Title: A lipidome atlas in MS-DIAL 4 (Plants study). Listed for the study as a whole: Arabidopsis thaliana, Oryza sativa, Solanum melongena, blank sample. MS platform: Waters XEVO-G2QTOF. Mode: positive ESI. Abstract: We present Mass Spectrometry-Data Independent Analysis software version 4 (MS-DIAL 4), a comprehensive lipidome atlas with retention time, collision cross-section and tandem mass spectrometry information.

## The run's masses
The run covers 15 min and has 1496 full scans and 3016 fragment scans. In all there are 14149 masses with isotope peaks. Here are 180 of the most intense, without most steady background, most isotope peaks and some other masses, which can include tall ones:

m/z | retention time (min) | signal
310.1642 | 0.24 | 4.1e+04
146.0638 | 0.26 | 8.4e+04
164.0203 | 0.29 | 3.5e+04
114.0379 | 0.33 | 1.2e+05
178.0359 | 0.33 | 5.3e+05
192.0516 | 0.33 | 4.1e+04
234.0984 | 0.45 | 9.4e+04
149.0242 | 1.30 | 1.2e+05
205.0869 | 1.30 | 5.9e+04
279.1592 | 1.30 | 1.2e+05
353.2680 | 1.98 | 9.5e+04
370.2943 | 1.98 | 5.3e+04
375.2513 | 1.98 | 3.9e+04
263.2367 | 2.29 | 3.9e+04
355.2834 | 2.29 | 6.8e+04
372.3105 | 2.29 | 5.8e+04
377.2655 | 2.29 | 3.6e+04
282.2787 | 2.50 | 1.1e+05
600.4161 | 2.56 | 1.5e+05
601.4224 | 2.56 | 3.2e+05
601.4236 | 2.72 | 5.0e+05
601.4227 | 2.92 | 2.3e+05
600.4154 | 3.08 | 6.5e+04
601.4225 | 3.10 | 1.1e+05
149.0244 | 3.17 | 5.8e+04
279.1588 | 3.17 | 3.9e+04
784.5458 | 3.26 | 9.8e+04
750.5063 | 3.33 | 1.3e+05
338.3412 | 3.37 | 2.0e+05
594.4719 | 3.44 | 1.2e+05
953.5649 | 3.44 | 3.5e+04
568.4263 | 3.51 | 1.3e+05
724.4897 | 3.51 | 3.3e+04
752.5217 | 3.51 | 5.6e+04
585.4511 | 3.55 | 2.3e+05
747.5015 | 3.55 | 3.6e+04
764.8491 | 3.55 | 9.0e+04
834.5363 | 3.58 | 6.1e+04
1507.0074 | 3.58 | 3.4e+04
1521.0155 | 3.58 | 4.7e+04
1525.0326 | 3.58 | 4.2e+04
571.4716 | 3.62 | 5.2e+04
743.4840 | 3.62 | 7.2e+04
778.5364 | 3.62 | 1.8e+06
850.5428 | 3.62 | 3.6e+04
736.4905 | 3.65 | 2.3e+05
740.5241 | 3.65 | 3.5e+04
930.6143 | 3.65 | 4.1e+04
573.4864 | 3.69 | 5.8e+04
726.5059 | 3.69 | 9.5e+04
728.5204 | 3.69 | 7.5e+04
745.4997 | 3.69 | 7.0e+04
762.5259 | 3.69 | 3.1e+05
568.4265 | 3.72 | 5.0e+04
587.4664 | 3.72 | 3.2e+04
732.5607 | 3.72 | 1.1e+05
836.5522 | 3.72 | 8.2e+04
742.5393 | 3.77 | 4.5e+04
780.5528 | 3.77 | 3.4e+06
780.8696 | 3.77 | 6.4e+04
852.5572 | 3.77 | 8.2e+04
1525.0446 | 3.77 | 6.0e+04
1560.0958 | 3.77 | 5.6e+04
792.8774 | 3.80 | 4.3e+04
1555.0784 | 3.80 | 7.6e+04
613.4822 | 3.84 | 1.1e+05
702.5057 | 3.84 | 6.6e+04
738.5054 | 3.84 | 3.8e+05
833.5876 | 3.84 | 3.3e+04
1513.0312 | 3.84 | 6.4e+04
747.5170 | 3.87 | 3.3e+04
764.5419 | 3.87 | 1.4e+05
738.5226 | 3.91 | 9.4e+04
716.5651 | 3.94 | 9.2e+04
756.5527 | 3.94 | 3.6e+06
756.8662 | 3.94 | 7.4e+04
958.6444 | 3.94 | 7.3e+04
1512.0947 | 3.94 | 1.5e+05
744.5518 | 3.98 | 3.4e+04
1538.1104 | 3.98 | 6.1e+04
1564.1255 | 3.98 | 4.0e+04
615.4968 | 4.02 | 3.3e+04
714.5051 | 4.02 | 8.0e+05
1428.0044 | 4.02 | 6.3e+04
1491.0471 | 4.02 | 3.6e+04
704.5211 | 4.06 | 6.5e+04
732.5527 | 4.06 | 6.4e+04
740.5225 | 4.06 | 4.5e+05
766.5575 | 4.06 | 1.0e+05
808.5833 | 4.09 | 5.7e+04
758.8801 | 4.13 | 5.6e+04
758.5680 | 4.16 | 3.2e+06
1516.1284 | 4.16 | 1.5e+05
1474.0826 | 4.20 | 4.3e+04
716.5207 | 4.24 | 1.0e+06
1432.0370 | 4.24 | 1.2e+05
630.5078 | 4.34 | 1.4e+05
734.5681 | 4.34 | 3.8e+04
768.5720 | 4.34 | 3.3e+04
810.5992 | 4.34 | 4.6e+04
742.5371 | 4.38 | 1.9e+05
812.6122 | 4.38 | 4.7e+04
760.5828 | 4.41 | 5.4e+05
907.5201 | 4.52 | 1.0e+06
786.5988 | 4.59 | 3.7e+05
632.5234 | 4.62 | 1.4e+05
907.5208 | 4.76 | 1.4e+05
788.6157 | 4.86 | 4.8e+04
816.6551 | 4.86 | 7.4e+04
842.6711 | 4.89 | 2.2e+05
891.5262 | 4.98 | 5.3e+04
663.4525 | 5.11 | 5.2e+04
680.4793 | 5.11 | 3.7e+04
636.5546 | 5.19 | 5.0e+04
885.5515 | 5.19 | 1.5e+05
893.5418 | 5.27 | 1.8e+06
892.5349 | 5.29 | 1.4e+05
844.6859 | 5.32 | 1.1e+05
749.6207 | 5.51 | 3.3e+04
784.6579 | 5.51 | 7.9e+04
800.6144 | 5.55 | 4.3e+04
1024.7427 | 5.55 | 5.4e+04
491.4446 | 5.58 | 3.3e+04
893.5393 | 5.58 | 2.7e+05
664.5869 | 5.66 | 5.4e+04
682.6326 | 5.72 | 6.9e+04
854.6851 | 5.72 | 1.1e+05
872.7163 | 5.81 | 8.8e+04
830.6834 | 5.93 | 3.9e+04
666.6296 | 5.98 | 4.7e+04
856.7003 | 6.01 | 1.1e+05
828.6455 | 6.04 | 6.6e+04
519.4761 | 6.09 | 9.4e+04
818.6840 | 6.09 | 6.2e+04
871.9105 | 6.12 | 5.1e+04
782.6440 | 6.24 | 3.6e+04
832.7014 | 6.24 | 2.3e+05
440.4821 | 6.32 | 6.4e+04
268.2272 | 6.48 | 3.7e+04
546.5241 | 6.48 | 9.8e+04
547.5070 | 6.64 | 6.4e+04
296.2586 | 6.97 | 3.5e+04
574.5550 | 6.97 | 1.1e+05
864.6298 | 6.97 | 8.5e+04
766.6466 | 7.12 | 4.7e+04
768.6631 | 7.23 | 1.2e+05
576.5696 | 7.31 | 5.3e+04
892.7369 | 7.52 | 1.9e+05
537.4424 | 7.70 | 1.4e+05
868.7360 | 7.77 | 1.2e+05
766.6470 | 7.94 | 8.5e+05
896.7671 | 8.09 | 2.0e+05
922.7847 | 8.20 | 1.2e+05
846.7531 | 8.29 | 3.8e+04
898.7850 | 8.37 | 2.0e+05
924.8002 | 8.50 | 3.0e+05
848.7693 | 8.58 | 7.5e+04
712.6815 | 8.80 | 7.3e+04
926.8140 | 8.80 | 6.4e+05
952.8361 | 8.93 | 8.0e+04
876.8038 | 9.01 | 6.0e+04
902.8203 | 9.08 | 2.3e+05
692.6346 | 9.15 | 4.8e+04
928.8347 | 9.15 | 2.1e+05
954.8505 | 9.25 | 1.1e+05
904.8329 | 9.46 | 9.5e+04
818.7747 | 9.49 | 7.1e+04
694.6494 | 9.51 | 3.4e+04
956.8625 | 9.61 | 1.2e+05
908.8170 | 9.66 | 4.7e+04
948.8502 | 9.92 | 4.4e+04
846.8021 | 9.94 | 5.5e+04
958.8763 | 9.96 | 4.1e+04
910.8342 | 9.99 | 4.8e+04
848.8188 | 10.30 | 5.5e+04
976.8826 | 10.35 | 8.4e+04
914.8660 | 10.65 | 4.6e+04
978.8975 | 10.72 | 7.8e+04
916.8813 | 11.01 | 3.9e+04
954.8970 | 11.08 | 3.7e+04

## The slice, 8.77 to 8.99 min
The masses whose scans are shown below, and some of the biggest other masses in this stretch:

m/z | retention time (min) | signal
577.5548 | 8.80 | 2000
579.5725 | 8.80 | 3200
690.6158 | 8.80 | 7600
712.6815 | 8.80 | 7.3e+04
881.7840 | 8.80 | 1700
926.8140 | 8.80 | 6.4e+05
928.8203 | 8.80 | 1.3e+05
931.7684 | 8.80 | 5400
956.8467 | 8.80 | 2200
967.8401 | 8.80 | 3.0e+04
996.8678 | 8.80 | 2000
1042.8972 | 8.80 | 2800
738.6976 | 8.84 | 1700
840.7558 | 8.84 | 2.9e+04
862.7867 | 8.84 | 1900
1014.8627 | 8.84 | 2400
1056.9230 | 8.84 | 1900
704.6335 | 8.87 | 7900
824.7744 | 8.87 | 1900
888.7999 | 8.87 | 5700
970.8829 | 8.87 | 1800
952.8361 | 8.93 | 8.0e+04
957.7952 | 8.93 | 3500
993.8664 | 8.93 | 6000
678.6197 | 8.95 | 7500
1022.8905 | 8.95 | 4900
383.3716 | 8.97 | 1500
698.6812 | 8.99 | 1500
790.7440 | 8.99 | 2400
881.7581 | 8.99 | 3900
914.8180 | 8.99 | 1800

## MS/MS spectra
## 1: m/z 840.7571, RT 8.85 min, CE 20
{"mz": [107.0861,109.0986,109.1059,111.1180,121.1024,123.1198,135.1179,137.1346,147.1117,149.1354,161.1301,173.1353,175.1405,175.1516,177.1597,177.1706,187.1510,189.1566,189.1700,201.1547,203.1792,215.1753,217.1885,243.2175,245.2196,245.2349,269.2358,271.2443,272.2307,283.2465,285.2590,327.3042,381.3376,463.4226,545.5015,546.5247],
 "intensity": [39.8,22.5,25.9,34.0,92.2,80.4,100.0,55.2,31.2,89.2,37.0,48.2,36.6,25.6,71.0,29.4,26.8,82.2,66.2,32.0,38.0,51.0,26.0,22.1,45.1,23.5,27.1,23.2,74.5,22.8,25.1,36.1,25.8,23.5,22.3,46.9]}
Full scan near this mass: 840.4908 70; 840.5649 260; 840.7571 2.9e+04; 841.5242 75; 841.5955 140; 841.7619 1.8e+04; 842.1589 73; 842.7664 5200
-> Tentative composition C58H98NO2+. Much of the strong signal is not assigned to this ion.

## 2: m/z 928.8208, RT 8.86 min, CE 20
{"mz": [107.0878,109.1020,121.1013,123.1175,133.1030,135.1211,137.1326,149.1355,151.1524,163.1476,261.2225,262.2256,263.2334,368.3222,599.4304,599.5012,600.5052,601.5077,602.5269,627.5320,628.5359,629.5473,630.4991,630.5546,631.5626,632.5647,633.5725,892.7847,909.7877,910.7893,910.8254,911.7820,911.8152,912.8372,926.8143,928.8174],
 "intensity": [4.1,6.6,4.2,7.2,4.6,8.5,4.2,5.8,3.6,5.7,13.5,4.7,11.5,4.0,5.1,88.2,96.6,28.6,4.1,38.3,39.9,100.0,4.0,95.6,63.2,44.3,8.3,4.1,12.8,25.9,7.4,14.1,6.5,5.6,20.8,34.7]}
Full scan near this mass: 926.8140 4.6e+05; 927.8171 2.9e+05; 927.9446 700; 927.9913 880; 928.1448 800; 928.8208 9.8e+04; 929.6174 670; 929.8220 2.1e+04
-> The ion is C59H108NO6+. The selected precursor is its M+2 isotope peak.

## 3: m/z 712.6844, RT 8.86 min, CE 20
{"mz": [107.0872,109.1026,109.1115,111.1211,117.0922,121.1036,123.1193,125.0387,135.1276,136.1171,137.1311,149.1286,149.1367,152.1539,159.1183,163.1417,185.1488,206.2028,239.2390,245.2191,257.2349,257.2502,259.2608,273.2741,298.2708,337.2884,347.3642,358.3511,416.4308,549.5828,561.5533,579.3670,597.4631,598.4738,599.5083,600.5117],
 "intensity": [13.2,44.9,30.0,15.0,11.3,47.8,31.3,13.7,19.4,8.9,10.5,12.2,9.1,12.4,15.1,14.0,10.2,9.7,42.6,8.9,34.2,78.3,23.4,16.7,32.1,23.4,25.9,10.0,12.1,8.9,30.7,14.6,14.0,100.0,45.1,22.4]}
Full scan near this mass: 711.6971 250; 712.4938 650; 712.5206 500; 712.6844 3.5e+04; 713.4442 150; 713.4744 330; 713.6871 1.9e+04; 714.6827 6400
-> Tentative composition C44H90NO5+. This scan alone may not settle the call. Much of the strong signal is not assigned to this ion.

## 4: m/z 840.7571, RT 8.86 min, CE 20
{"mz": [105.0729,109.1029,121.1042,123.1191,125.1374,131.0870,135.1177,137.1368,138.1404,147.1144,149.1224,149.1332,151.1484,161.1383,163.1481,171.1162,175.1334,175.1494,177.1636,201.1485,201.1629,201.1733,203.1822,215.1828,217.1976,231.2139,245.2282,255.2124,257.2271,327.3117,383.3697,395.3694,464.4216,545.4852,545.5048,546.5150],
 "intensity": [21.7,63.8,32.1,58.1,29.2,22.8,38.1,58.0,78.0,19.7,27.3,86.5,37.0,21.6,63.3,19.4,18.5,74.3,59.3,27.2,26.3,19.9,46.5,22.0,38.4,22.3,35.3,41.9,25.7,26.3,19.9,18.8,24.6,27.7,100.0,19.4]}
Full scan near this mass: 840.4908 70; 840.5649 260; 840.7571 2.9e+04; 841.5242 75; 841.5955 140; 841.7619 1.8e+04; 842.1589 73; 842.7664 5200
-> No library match. Formula: undetermined. By mass alone: 151.1484 C11H19+, 149.1332 C11H17+, 131.0870 C10H11+.

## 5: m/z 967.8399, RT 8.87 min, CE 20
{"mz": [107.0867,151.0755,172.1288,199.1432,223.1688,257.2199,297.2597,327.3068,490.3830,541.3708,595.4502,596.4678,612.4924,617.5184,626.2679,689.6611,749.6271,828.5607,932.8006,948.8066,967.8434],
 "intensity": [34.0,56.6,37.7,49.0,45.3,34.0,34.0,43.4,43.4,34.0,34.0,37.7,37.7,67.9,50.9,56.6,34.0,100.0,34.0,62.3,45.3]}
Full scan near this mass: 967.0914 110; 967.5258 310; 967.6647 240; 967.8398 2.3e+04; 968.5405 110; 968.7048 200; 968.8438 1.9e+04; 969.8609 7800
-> The ion is C61H111N2O6+. This ion alone may not settle the call.

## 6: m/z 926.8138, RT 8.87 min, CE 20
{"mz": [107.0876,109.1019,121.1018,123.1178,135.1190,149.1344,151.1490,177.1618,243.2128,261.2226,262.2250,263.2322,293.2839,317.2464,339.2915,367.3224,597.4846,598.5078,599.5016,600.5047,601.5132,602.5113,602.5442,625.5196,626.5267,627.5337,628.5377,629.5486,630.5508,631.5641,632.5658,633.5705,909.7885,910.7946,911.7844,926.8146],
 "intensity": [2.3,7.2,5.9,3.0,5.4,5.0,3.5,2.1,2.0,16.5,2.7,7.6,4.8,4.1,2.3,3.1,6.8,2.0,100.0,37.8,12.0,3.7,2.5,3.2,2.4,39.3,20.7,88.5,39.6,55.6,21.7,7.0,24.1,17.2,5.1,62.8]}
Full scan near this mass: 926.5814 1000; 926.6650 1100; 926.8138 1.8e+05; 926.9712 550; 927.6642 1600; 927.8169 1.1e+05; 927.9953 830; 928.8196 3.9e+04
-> The ion is C59H108NO6+. Confidence 1.00. Likely class: Glycerolipids.
Assigned peaks: 109.1019 C8H13+; 261.2226 C18H29O+; 293.2839 C20H37O+; 601.5132 C38H67NO4+•; 627.5337 C41H71O4+; 629.5486 C41H73O4+; 631.5641 C41H75O4+; 909.7885 C59H105O6+ (loss of NH3); 910.7946 C58H104NO6+ (loss of CH4); 926.8146 C59H108NO6+ precursor

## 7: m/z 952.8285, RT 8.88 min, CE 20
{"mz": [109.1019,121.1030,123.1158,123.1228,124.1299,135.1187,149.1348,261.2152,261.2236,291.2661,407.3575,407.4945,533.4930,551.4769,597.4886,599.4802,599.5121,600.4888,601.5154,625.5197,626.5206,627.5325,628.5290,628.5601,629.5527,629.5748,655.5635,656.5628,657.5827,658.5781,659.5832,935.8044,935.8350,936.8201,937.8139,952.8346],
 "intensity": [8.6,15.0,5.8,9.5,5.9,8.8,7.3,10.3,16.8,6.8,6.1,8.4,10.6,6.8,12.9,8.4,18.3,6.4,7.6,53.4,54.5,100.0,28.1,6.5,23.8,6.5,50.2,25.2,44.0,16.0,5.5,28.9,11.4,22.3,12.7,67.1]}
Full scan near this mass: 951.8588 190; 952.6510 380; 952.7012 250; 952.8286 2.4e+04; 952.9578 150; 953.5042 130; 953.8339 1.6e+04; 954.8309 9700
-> The ion is C61H110NO6+. Confidence 1.00.
Assigned peaks: 109.1019 C8H13+; 261.2236 C18H29O+; 533.4930 C35H65O3+; 597.4886 C39H65O4+; 625.5197 C41H69O4+; 626.5206 C40H68NO4+; 628.5290 C40H70NO4+; 629.5527 C41H73O4+; 629.5748 C38H77O6+; 656.5628 C42H74NO4+; 657.5827 C43H77O4+; 658.5781 C42H76NO4+; 935.8044 C61H107O6+ (loss of NH3); 935.8350 C61H109NO5+•; 936.8201 C61H108O6+•; 937.8139 C60H107NO6+•; 952.8346 C61H110NO6+ precursor

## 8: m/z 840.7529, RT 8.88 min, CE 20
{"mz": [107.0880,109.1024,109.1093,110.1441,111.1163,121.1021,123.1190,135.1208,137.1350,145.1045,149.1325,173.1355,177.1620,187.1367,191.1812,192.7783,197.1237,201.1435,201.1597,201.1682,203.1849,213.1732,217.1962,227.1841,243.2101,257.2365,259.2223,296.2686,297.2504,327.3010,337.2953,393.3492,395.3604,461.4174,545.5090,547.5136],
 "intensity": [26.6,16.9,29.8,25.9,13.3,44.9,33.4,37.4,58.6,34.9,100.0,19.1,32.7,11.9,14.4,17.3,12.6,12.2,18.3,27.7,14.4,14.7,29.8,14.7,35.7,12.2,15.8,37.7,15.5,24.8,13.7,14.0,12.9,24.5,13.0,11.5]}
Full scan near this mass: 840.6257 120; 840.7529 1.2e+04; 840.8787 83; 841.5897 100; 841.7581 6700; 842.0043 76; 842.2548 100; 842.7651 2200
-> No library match. Formula: undetermined. By mass alone: 149.1325 C11H17+, 111.1163 C8H15+, 109.1024 C8H13+.

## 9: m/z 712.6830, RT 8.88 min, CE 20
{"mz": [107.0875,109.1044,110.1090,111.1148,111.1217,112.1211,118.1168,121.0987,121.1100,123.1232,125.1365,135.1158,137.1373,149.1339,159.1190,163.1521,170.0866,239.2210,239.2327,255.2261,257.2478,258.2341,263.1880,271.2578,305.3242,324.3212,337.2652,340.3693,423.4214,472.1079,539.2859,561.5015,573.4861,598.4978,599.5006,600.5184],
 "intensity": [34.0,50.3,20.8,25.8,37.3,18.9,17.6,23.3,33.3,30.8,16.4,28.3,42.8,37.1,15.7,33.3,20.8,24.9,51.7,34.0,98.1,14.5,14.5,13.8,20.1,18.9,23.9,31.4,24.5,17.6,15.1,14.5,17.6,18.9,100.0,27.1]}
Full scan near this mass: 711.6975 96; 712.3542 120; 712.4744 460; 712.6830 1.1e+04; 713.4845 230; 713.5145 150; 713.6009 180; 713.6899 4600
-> Tentative composition C44H90NO5+. This scan alone may not settle the call. Much of the strong signal is not assigned to this ion.

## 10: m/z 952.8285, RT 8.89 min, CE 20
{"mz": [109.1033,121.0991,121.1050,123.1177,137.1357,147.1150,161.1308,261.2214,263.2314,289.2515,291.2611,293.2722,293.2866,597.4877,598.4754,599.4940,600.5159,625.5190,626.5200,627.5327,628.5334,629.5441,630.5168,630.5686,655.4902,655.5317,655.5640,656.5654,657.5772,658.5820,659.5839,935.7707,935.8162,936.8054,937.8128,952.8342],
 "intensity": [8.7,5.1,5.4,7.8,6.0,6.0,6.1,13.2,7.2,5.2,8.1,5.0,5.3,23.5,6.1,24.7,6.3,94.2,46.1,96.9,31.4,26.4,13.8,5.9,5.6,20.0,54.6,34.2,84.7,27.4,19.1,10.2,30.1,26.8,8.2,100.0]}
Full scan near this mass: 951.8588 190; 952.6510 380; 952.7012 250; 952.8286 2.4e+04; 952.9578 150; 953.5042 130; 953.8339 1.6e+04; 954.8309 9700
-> The ion is C61H110NO6+. This scan alone may not settle the call. Confidence 0.96.
Assigned peaks: 123.1177 C9H15+; 261.2214 C18H29O+; 293.2866 C20H37O+; 597.4877 C39H65O4+; 599.4940 C38H65NO4+•; 625.5190 C41H69O4+; 629.5441 C40H71NO4+•; 630.5686 C37H76NO6+; 655.5317 C42H71O5+; 656.5654 C42H74NO4+; 935.8162 C61H107O6+ (loss of NH3); 936.8054 C60H106NO6+ (loss of CH4); 952.8342 C61H110NO6+ precursor

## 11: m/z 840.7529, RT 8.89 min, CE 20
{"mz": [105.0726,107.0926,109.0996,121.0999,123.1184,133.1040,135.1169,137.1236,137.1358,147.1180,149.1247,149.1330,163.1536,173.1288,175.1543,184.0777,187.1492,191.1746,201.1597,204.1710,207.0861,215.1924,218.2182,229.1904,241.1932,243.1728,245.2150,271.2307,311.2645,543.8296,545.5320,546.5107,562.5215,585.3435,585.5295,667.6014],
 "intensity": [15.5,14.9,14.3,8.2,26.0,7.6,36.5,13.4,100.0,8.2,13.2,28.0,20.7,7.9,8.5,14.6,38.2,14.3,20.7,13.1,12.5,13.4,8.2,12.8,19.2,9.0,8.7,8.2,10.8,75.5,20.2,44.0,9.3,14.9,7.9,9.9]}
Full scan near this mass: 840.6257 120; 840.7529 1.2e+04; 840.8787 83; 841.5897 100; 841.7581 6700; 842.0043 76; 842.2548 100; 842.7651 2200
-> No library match. Formula: undetermined. By mass alone: 149.1330 C11H17+, 147.1180 C11H15+, 123.1184 C9H15+.

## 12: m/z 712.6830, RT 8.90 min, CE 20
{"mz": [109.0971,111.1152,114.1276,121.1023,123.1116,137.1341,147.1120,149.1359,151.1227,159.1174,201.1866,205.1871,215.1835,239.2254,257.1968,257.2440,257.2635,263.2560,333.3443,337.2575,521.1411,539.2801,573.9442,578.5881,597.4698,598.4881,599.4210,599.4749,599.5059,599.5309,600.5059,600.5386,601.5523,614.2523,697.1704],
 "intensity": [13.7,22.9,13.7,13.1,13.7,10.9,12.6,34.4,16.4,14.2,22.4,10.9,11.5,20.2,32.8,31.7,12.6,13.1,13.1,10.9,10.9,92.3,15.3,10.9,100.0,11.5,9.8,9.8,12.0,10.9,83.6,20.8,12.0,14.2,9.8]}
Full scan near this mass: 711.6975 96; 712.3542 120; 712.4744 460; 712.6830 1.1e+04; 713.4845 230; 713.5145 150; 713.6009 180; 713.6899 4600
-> Tentative composition C44H90NO5+. This scan alone may not settle the call. Much of the strong signal is not assigned to this ion.

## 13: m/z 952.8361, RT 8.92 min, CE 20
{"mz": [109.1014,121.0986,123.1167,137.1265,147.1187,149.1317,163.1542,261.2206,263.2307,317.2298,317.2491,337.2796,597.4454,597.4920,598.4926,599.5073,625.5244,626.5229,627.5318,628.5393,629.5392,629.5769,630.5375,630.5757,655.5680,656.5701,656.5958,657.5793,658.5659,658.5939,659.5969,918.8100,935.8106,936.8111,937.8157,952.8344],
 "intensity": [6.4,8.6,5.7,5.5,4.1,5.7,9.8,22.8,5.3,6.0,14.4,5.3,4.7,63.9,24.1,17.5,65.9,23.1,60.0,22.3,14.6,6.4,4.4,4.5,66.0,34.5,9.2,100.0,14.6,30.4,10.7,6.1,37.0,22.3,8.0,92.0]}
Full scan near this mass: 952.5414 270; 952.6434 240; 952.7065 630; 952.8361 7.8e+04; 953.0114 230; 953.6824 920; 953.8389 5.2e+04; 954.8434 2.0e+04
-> The ion is C61H110NO6+. Confidence 1.00. Likely class: Glycerolipids.
Assigned peaks: 109.1014 C8H13+; 123.1167 C9H15+; 261.2206 C18H29O+; 317.2298 C24H29+; 317.2491 C21H33O2+; 597.4920 C39H65O4+; 599.5073 C39H67O4+; 625.5244 C41H69O4+; 655.5680 C43H75O4+; 658.5939 C43H78O4+•; 935.8106 C61H107O6+ (loss of NH3); 936.8111 C60H106NO6+ (loss of CH4); 952.8344 C61H110NO6+ precursor

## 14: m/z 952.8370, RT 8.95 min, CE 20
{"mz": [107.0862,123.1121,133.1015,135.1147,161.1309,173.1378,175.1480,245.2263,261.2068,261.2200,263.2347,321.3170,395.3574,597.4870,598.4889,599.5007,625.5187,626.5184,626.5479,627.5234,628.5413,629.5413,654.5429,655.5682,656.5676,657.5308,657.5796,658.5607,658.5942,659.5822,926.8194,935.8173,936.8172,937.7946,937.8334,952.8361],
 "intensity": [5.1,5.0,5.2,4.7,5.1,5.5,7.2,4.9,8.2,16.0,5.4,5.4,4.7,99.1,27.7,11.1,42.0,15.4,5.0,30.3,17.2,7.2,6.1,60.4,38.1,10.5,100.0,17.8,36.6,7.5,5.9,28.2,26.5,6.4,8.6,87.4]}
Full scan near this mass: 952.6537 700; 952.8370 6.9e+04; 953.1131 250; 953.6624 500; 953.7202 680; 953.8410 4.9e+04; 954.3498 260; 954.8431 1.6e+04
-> The ion is C61H110NO6+. Confidence 1.00.
Assigned peaks: 107.0862 C8H11+; 133.1015 C10H13+; 175.1480 C13H19+; 245.2263 C18H29+; 261.2068 C14H29O4+; 321.3170 C22H41O+; 597.4870 C39H65O4+; 625.5187 C41H69O4+; 626.5184 C40H68NO4+; 627.5234 C40H69NO4+•; 628.5413 C41H72O4+•; 655.5682 C43H75O4+; 656.5676 C42H74NO4+; 657.5308 C41H71NO5+•; 658.5942 C43H78O4+•; 926.8194 C59H108NO6+ (loss of C2H2); 936.8172 C61H108O6+•; 952.8361 C61H110NO6+ precursor

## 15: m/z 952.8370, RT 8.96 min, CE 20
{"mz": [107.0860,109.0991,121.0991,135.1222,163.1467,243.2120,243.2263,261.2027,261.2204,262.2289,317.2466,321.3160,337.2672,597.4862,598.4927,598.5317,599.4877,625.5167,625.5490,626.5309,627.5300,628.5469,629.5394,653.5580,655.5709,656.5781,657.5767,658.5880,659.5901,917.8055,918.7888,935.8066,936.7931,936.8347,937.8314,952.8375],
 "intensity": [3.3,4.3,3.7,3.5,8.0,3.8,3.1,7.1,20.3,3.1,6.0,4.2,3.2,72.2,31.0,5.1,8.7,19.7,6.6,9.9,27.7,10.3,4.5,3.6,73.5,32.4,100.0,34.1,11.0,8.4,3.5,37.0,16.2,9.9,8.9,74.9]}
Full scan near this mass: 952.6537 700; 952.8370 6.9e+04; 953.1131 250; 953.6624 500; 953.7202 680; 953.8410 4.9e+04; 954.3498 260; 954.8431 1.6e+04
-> The ion is C61H110NO6+. Confidence 1.00. Likely class: Glycerolipids.
Assigned peaks: 317.2466 C21H33O2+; 321.3160 C22H41O+; 597.4862 C39H65O4+; 628.5469 C41H72O4+•; 655.5709 C43H75O4+; 656.5781 C43H76O4+•; 658.5880 C43H78O4+•; 917.8055 C61H105O5+ (loss of H2O + NH3); 935.8066 C61H107O6+ (loss of NH3); 952.8375 C61H110NO6+ precursor

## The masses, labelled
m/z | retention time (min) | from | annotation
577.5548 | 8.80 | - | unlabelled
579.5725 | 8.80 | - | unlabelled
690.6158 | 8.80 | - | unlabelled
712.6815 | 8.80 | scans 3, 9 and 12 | tentatively C44H90NO5+ (the spectrum may be mixed)
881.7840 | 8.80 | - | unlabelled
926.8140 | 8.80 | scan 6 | C59H108NO6+
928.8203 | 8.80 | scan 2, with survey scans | probably an isotope peak of 926.8140
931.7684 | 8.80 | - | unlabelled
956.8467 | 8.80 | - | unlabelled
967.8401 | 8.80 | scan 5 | probably C61H111N2O6+
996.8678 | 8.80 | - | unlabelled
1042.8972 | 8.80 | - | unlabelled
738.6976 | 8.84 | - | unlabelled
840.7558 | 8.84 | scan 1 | tentatively C58H98NO2+ (the spectrum may be mixed)
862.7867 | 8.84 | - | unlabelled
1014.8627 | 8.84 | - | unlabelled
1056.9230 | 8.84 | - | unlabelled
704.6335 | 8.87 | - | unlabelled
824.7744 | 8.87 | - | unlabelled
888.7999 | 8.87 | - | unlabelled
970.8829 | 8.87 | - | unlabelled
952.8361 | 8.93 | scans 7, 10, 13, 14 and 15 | C61H110NO6+
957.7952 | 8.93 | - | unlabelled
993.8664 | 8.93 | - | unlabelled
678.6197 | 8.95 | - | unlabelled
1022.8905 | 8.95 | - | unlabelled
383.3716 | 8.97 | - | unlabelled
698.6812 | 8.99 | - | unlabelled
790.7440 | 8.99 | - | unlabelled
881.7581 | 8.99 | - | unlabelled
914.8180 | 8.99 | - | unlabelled